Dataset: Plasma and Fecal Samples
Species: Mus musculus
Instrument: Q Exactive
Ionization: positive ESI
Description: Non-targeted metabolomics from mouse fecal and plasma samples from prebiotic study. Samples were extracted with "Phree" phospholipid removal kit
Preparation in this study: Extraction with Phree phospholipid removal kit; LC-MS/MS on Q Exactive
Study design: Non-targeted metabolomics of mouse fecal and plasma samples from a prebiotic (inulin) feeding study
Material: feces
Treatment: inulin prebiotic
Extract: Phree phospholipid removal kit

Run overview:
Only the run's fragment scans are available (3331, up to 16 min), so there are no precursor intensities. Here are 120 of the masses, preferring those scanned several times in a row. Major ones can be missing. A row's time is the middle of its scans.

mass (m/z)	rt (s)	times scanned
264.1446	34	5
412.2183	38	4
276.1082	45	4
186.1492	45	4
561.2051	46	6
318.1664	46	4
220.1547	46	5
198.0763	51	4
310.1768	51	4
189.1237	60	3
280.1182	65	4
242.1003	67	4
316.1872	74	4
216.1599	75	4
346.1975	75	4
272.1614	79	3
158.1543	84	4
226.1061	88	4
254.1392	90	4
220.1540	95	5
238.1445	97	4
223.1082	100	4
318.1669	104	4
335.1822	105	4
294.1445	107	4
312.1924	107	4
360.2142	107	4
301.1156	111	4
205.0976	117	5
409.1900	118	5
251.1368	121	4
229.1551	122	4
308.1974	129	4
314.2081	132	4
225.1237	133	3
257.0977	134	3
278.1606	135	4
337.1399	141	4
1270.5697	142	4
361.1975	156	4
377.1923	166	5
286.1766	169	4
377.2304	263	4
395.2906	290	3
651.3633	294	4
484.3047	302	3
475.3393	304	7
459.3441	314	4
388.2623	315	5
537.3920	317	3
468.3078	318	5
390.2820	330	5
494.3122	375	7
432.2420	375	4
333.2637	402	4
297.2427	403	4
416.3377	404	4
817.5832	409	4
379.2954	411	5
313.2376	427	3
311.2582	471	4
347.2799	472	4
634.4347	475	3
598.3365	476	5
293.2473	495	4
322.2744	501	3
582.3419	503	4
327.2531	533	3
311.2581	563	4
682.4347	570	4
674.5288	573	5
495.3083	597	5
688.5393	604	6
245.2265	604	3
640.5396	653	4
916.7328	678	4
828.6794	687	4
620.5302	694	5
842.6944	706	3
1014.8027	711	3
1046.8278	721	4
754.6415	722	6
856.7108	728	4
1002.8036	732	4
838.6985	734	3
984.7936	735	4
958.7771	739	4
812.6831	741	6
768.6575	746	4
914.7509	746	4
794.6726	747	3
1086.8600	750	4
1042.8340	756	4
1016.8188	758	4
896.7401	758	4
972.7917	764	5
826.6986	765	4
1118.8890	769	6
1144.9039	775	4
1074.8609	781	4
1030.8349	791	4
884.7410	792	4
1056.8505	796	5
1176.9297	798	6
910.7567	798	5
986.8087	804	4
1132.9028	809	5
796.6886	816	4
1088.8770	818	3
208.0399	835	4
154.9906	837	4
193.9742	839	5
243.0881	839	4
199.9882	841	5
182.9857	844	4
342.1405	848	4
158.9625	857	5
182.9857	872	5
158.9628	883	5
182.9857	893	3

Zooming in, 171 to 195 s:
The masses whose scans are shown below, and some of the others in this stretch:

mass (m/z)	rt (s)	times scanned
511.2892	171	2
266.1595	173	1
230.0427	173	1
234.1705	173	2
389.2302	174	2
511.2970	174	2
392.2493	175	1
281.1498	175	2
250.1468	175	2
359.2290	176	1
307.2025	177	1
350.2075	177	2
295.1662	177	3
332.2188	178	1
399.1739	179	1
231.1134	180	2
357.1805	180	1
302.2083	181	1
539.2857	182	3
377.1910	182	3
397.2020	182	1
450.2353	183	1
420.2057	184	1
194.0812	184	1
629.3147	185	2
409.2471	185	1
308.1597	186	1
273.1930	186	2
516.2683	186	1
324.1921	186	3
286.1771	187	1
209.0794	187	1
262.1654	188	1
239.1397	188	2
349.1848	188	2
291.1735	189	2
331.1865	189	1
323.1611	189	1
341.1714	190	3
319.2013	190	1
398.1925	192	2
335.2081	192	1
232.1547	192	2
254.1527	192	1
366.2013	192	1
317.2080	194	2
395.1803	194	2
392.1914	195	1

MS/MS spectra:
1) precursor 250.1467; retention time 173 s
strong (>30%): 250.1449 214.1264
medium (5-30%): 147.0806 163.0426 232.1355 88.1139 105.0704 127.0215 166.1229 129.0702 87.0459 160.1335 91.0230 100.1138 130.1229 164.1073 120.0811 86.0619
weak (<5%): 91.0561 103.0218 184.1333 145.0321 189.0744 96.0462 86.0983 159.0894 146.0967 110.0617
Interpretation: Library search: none. Tentative formulas, best first: C11H24NO3S+ 0.60. If right, neutral C11H23NO3S, [M+H]+. Under C11H24NO3S+: fragments: 214.1264 C11H20NOS+, 184.1333 C10H18NO2+, 166.1229 C10H16NO+, 164.1073 C10H14NO+, 163.0426 C6H11O3S+, 160.1335 C8H18NO2+, 146.0967 C10H12N+, 130.1229 C7H16NO+, 129.0702 C10H9+, 127.0215 C6H7OS+, 120.0811 C8H10N+, 105.0704 C8H9+, 103.0218 C4H7OS+. Precursor loses H2O to 232.1355, 2 H2O to 214.1264.

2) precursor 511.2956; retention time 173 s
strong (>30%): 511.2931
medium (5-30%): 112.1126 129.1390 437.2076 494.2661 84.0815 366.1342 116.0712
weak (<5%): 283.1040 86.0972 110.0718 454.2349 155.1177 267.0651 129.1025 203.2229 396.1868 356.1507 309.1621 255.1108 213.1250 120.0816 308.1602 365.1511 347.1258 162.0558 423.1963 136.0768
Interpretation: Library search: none. No confident formula. Small ions: 129.1390 C7H17N2+, 116.0712 C5H10NO2+, 112.1126 C7H14N+, 86.0972 C5H12N+, 84.0815 C5H10N+.

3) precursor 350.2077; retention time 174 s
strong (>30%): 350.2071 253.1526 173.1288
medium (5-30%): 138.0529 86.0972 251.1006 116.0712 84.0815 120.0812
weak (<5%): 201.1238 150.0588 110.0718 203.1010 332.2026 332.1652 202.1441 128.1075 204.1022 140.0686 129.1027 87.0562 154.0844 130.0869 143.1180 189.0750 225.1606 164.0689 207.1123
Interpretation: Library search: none. No confident formula. Small ions: 130.0869 C6H12NO2+, 129.1027 C6H13N2O+, 128.1075 C7H14NO+, 120.0812 C8H10N+, 116.0712 C5H10NO2+, 87.0562 C3H7N2O+, 86.0972 C5H12N+, 84.0815 C5H10N+.

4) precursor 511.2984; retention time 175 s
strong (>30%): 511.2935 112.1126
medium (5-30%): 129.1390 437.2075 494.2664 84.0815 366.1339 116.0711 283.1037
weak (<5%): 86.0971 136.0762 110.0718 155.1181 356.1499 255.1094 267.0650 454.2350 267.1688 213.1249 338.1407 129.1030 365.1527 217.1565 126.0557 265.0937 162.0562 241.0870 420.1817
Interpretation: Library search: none. No confident formula. Small ions: 136.0762 C8H10NO+, 129.1390 C7H17N2+, 116.0711 C5H10NO2+, 112.1126 C7H14N+, 86.0971 C5H12N+, 84.0815 C5H10N+.

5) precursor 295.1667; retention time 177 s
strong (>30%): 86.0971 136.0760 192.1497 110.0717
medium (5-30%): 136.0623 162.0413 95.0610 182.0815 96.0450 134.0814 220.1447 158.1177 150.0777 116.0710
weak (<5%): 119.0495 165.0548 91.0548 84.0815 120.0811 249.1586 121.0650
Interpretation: Likely formula C15H22N2O4 ([M+H]+, ion C15H23N2O4+). Class: Carboxylic acids and derivatives. A better scan would help confirm this.
Fragment ions: 182.0815 C9H12NO3+; 165.0548 C9H9O3+; 158.1177 C8H16NO2+; 136.0760 C8H10NO+; 134.0814 C5H12NO3+; 119.0495 C8H7O+; 116.0710 C5H10NO2+; 96.0450 C5H6NO+; 95.0610 C5H7N2+; 86.0971 C5H12N+
Possible structures for C15H22N2O4 [M+H]+ (probability): H-Leu-Tyr-OH, CC(C)CC(N)C(=O)NC(Cc1ccc(O)cc1)C(=O)O 0.28; Ile-Tyr, CCC(C)C(N)C(=O)NC(Cc1ccc(O)cc1)C(=O)O 0.04; H-Tyr-Leu-OH, CC(C)CC(NC(=O)C(N)Cc1ccc(O)cc1)C(=O)O 0.04; not listed 0.64

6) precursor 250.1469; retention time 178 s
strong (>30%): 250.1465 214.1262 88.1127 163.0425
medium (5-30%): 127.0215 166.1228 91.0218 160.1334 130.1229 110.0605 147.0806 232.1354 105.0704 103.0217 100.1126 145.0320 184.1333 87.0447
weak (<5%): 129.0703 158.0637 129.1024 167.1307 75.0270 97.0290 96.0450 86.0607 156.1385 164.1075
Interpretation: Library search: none. Tentative formulas, best first: C11H24NO3S+ 0.87. If right, neutral C11H23NO3S, [M+H]+. Under C11H24NO3S+: assigned ions: 214.1262 C11H20NOS+, 184.1333 C10H18NO2+, 166.1228 C10H16NO+, 164.1075 C10H14NO+, 163.0425 C6H11O3S+, 160.1334 C8H18NO2+, 156.1385 C9H18NO+, 130.1229 C7H16NO+, 129.0703 C10H9+, 127.0215 C6H7OS+, 110.0605 C6H8NO+, 105.0704 C8H9+, 103.0217 C4H7OS+, 100.1126 C6H14N+, 97.0290 C5H5O2+, 96.0450 C5H6NO+, 91.0218 C3H7OS+, 88.1127 C5H14N+, 87.0447 C4H7O2+, 86.0607 C4H8NO+, 75.0270 C3H7S+. Precursor loses 2 H2O to 214.1262.

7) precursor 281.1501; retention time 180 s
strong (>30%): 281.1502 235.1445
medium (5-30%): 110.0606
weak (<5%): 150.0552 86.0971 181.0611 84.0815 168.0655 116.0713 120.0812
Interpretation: Ion formula probably C14H21N2O4+. A better scan would help confirm this.
Fragment ions: 281.1502 C14H21N2O4+ precursor; 235.1445 C13H19N2O2+; 181.0611 C8H9N2O3+; 150.0552 C8H8NO2+; 110.0606 C6H8NO+; 86.0971 C5H12N+; 84.0815 C5H10N+

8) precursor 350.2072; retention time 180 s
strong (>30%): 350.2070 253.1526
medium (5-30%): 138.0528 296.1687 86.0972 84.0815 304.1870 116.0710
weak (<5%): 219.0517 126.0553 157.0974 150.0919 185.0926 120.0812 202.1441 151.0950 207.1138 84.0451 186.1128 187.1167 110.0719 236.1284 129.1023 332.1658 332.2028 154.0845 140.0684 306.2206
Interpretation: Ion formula probably C16H29N3NaO4+. A better scan would help confirm this.
Fragment ions: 350.2070 C16H29N3NaO4+ precursor; 253.1526 C11H22N2NaO3+; 236.1284 C13H18NO3+; 202.1441 C10H20NO3+; 186.1128 C9H16NO3+; 185.0926 C8H13N2O3+; 157.0974 C7H13N2O2+; 154.0845 C6H13NNaO2+; 150.0919 C9H12NO+; 140.0684 C5H11NNaO2+; 138.0528 C5H9NNaO2+; 129.1023 C6H13N2O+; 126.0553 C6H8NO2+; 120.0812 C8H10N+; 116.0710 C5H10NO2+; 110.0719 C5H8N3+; 86.0972 C5H12N+; 84.0815 C5H10N+; 84.0451 C4H6NO+
Possible structures for C16H29N3O4 [M+Na]+ (probability): Val-Leu-Pro, CC(C)CC(NC(=O)C(N)C(C)C)C(=O)N1CCCC1C(=O)O 0.14; Val-Ile-Pro, CCC(C)C(NC(=O)C(N)C(C)C)C(=O)N1CCCC1C(=O)O 0.09; not listed 0.77

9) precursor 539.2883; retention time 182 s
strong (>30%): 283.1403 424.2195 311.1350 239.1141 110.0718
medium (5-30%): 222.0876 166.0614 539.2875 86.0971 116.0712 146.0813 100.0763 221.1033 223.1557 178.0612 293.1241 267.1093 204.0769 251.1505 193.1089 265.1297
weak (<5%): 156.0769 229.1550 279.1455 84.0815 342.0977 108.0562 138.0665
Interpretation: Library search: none. No confident formula. Small ions: 146.0813 C6H12NO3+, 116.0712 C5H10NO2+, 100.0763 C5H10NO+, 86.0971 C5H12N+.

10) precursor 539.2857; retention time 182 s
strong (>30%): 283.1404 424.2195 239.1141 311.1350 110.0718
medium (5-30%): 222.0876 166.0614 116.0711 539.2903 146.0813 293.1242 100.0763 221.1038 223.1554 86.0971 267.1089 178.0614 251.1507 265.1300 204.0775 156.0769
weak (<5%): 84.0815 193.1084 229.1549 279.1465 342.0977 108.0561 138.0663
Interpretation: Ion formula probably C24H39N6O8+.
Fragment ions: 424.2195 C19H30N5O6+; 311.1350 C13H19N4O5+; 279.1465 C13H19N4O3+; 229.1549 C11H21N2O3+; 222.0876 C10H12N3O3+; 221.1038 C10H13N4O2+; 204.0775 C10H10N3O2+; 178.0614 C8H8N3O2+; 166.0614 C7H8N3O2+; 156.0769 C6H10N3O2+; 146.0813 C6H12NO3+; 116.0711 C5H10NO2+; 110.0718 C5H8N3+; 100.0763 C5H10NO+; 86.0971 C5H12N+; 84.0815 C5H10N+

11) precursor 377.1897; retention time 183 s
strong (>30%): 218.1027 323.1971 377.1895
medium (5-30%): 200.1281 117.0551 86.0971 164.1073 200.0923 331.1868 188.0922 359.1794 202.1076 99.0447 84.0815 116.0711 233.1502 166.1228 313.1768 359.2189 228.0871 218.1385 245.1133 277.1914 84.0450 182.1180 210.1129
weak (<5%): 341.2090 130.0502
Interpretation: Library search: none. No confident formula. Precursor loses H2O to 359.1794. Small ions: 117.0551 C5H9O3+, 116.0711 C5H10NO2+, 99.0447 C5H7O2+, 86.0971 C5H12N+, 84.0815 C5H10N+, 84.0450 C4H6NO+.

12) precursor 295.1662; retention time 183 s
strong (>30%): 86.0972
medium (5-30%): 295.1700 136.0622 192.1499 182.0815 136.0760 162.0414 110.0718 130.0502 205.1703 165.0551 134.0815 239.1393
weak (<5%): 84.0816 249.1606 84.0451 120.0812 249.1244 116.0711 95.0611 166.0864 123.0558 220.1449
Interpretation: [M+H]+ of C15H22N2O4; a weak lead is H-Leu-Tyr-OH, CC(C)CC(N)C(=O)NC(Cc1ccc(O)cc1)C(=O)O or something close to it.
Fragment ions: 239.1393 C12H19N2O3+; 205.1703 C13H21N2+; 182.0815 C9H12NO3+; 165.0551 C9H9O3+; 136.0760 C8H10NO+; 134.0815 C5H12NO3+; 130.0502 C5H8NO3+; 86.0972 C5H12N+; 84.0816 C5H10N+
Possible structures for C15H22N2O4 [M+H]+ (probability): H-Leu-Tyr-OH, CC(C)CC(N)C(=O)NC(Cc1ccc(O)cc1)C(=O)O 0.16; Ile-Tyr, CCC(C)C(N)C(=O)NC(Cc1ccc(O)cc1)C(=O)O 0.13; not listed 0.71

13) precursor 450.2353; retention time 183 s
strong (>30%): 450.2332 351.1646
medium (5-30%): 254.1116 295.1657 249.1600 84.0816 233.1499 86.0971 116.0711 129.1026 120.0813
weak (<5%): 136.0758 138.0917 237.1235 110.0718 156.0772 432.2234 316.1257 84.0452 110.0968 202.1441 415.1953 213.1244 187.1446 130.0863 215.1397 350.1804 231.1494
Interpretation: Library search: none. No confident formula. Small ions: 138.0917 C8H12NO+, 129.1026 C6H13N2O+, 120.0813 C8H10N+, 116.0711 C5H10NO2+, 86.0971 C5H12N+, 84.0816 C5H10N+.

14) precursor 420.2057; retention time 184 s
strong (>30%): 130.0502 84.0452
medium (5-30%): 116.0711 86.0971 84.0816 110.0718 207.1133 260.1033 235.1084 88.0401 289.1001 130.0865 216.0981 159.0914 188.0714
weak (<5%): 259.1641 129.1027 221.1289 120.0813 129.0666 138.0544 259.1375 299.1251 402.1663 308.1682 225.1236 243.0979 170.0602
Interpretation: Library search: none. No confident formula. Small ions: 159.0914 C10H11N2+, 130.0502 C5H8NO3+, 116.0711 C5H10NO2+, 88.0401 C3H6NO2+, 86.0971 C5H12N+, 84.0816 C5H10N+, 84.0452 C4H6NO+.

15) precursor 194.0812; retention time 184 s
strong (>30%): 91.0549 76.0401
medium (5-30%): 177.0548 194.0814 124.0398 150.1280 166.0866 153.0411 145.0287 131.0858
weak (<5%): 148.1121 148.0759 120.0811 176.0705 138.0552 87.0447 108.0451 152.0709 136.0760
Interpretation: Likely Phenylacetylglycine, O=C(O)CNC(=O)Cc1ccccc1 (C10H11NO3, [M+H]+).
Fragment ions: 194.0814 C10H12NO3+ precursor; 177.0548 C10H9O3+; 166.0866 C9H12NO2+; 148.0759 C9H10NO+; 145.0287 C9H5O2+; 124.0398 C6H6NO2+; 120.0811 C8H10N+; 91.0549 C7H7+ benzyl/tropylium; 76.0401 C2H6NO2+
Possible structures for C10H11NO3 [M+H]+ (probability): Phenylacetylglycine, O=C(O)CNC(=O)Cc1ccccc1 0.87; not listed 0.13

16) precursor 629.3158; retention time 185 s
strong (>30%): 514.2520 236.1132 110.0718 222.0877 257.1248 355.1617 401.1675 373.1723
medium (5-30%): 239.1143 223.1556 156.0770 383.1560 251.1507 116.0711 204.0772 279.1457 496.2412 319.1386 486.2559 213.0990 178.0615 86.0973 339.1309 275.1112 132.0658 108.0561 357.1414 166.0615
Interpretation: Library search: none. No confident formula. Small ions: 156.0770 C6H10N3O2+, 132.0658 C5H10NO3+, 116.0711 C5H10NO2+, 86.0973 C5H12N+.

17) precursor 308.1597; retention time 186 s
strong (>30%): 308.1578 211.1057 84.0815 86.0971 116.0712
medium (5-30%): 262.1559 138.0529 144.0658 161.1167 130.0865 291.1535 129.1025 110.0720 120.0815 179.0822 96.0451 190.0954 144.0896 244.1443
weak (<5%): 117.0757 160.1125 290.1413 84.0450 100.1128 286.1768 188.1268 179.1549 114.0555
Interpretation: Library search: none. No confident formula. Small ions: 160.1125 C11H14N+, 144.0658 C6H10NO3+, 120.0815 C8H10N+, 116.0712 C5H10NO2+, 114.0555 C5H8NO2+, 100.1128 C6H14N+, 96.0451 C5H6NO+, 86.0971 C5H12N+, 84.0815 C5H10N+, 84.0450 C4H6NO+.

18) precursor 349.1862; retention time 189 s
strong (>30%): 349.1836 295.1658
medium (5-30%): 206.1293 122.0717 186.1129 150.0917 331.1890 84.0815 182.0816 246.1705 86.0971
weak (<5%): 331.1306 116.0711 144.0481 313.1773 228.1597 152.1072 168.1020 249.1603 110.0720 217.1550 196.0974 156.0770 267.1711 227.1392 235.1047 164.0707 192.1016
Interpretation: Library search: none. No confident formula. Small ions: 156.0770 C6H10N3O2+, 116.0711 C5H10NO2+, 86.0971 C5H12N+, 84.0815 C5H10N+.

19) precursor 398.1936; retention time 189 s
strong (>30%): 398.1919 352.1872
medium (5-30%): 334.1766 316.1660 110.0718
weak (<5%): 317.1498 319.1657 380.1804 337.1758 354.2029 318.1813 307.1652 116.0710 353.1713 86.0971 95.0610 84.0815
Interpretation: Ion formula probably C18H28N3O7+.
Fragment ions: 398.1919 C18H28N3O7+ precursor; 352.1872 C17H26N3O5+; 334.1766 C17H24N3O4+; 319.1657 C17H23N2O4+; 317.1498 C17H21N2O4+; 316.1660 C17H22N3O3+; 110.0718 C5H8N3+

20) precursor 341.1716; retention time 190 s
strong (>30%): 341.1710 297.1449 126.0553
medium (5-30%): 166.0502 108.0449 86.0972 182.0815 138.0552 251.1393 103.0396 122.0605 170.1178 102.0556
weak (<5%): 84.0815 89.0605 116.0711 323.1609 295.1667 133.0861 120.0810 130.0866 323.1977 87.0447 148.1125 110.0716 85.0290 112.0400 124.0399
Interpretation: Likely metal adduct ion.

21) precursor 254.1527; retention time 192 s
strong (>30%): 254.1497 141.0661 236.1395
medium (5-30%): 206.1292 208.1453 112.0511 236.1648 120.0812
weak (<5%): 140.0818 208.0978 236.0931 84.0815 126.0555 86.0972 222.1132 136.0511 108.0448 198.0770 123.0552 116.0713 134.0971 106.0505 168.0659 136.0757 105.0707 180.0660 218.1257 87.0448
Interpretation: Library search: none. No confident formula. Small ions: 120.0812 C8H10N+, 108.0448 C6H6NO+, 86.0972 C5H12N+, 84.0815 C5H10N+.

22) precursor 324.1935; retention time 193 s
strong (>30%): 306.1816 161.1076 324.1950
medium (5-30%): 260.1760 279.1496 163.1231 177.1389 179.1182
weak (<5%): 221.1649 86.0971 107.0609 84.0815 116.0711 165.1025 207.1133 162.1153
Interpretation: Ion formula probably C16H26N3O4+. A better scan would help confirm this.
Fragment ions: 324.1950 C16H26N3O4+ precursor; 306.1816 C16H24N3O3+; 260.1760 C15H22N3O+; 179.1182 C10H15N2O+; 177.1389 C11H17N2+; 163.1231 C10H15N2+; 161.1076 C10H13N2+

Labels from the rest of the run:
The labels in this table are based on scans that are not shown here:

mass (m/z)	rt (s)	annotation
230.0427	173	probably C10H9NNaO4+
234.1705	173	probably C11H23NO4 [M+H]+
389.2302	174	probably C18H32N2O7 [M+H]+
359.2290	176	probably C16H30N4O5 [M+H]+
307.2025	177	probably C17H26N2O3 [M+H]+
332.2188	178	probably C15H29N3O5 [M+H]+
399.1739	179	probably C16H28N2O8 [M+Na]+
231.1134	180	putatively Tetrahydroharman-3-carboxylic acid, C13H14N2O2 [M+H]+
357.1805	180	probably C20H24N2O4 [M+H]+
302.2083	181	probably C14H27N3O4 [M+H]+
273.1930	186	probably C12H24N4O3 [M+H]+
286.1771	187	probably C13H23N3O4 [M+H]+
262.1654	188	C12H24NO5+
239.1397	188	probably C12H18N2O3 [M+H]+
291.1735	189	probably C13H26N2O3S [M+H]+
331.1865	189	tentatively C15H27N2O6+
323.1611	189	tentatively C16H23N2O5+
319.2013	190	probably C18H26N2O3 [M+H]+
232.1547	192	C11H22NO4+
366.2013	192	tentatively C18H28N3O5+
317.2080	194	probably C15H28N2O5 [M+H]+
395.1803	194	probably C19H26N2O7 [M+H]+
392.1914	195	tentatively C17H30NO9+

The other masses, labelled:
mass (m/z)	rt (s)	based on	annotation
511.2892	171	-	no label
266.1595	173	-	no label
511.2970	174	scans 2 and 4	no label
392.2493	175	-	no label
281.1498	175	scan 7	tentatively C14H21N2O4+
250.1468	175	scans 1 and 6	no label
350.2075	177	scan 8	tentatively C16H29N3NaO4+
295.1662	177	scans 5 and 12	tentatively H-Leu-Tyr-OH or an isomer, C15H22N2O4 [M+H]+
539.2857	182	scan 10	tentatively C24H39N6O8+
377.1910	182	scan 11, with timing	probably [M+H]+ of the molecule that gives 399.1739 (C16H28N2O8)
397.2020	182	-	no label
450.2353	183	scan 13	no label
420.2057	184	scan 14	no label
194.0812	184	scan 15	likely Phenylacetylglycine, C10H11NO3 [M+H]+
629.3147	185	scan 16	no label
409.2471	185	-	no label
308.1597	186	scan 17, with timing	probably [M+Na]+ of the molecule that gives 286.1771 (C13H23N3O4)
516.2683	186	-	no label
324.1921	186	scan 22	tentatively C16H26N3O4+
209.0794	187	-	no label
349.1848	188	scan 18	no label
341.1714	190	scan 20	probably a metal adduct ion
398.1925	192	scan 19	tentatively C18H28N3O7+
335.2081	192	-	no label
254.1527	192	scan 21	no label

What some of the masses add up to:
- At 179 s, 2 masses probably come from one molecule, C16H28N2O8: 399.1739 [M+Na]+ and 377.1910 [M+H]+.
- At 187 s, 2 masses probably come from one molecule, C13H23N3O4: 286.1771 [M+H]+ and 308.1597 [M+Na]+.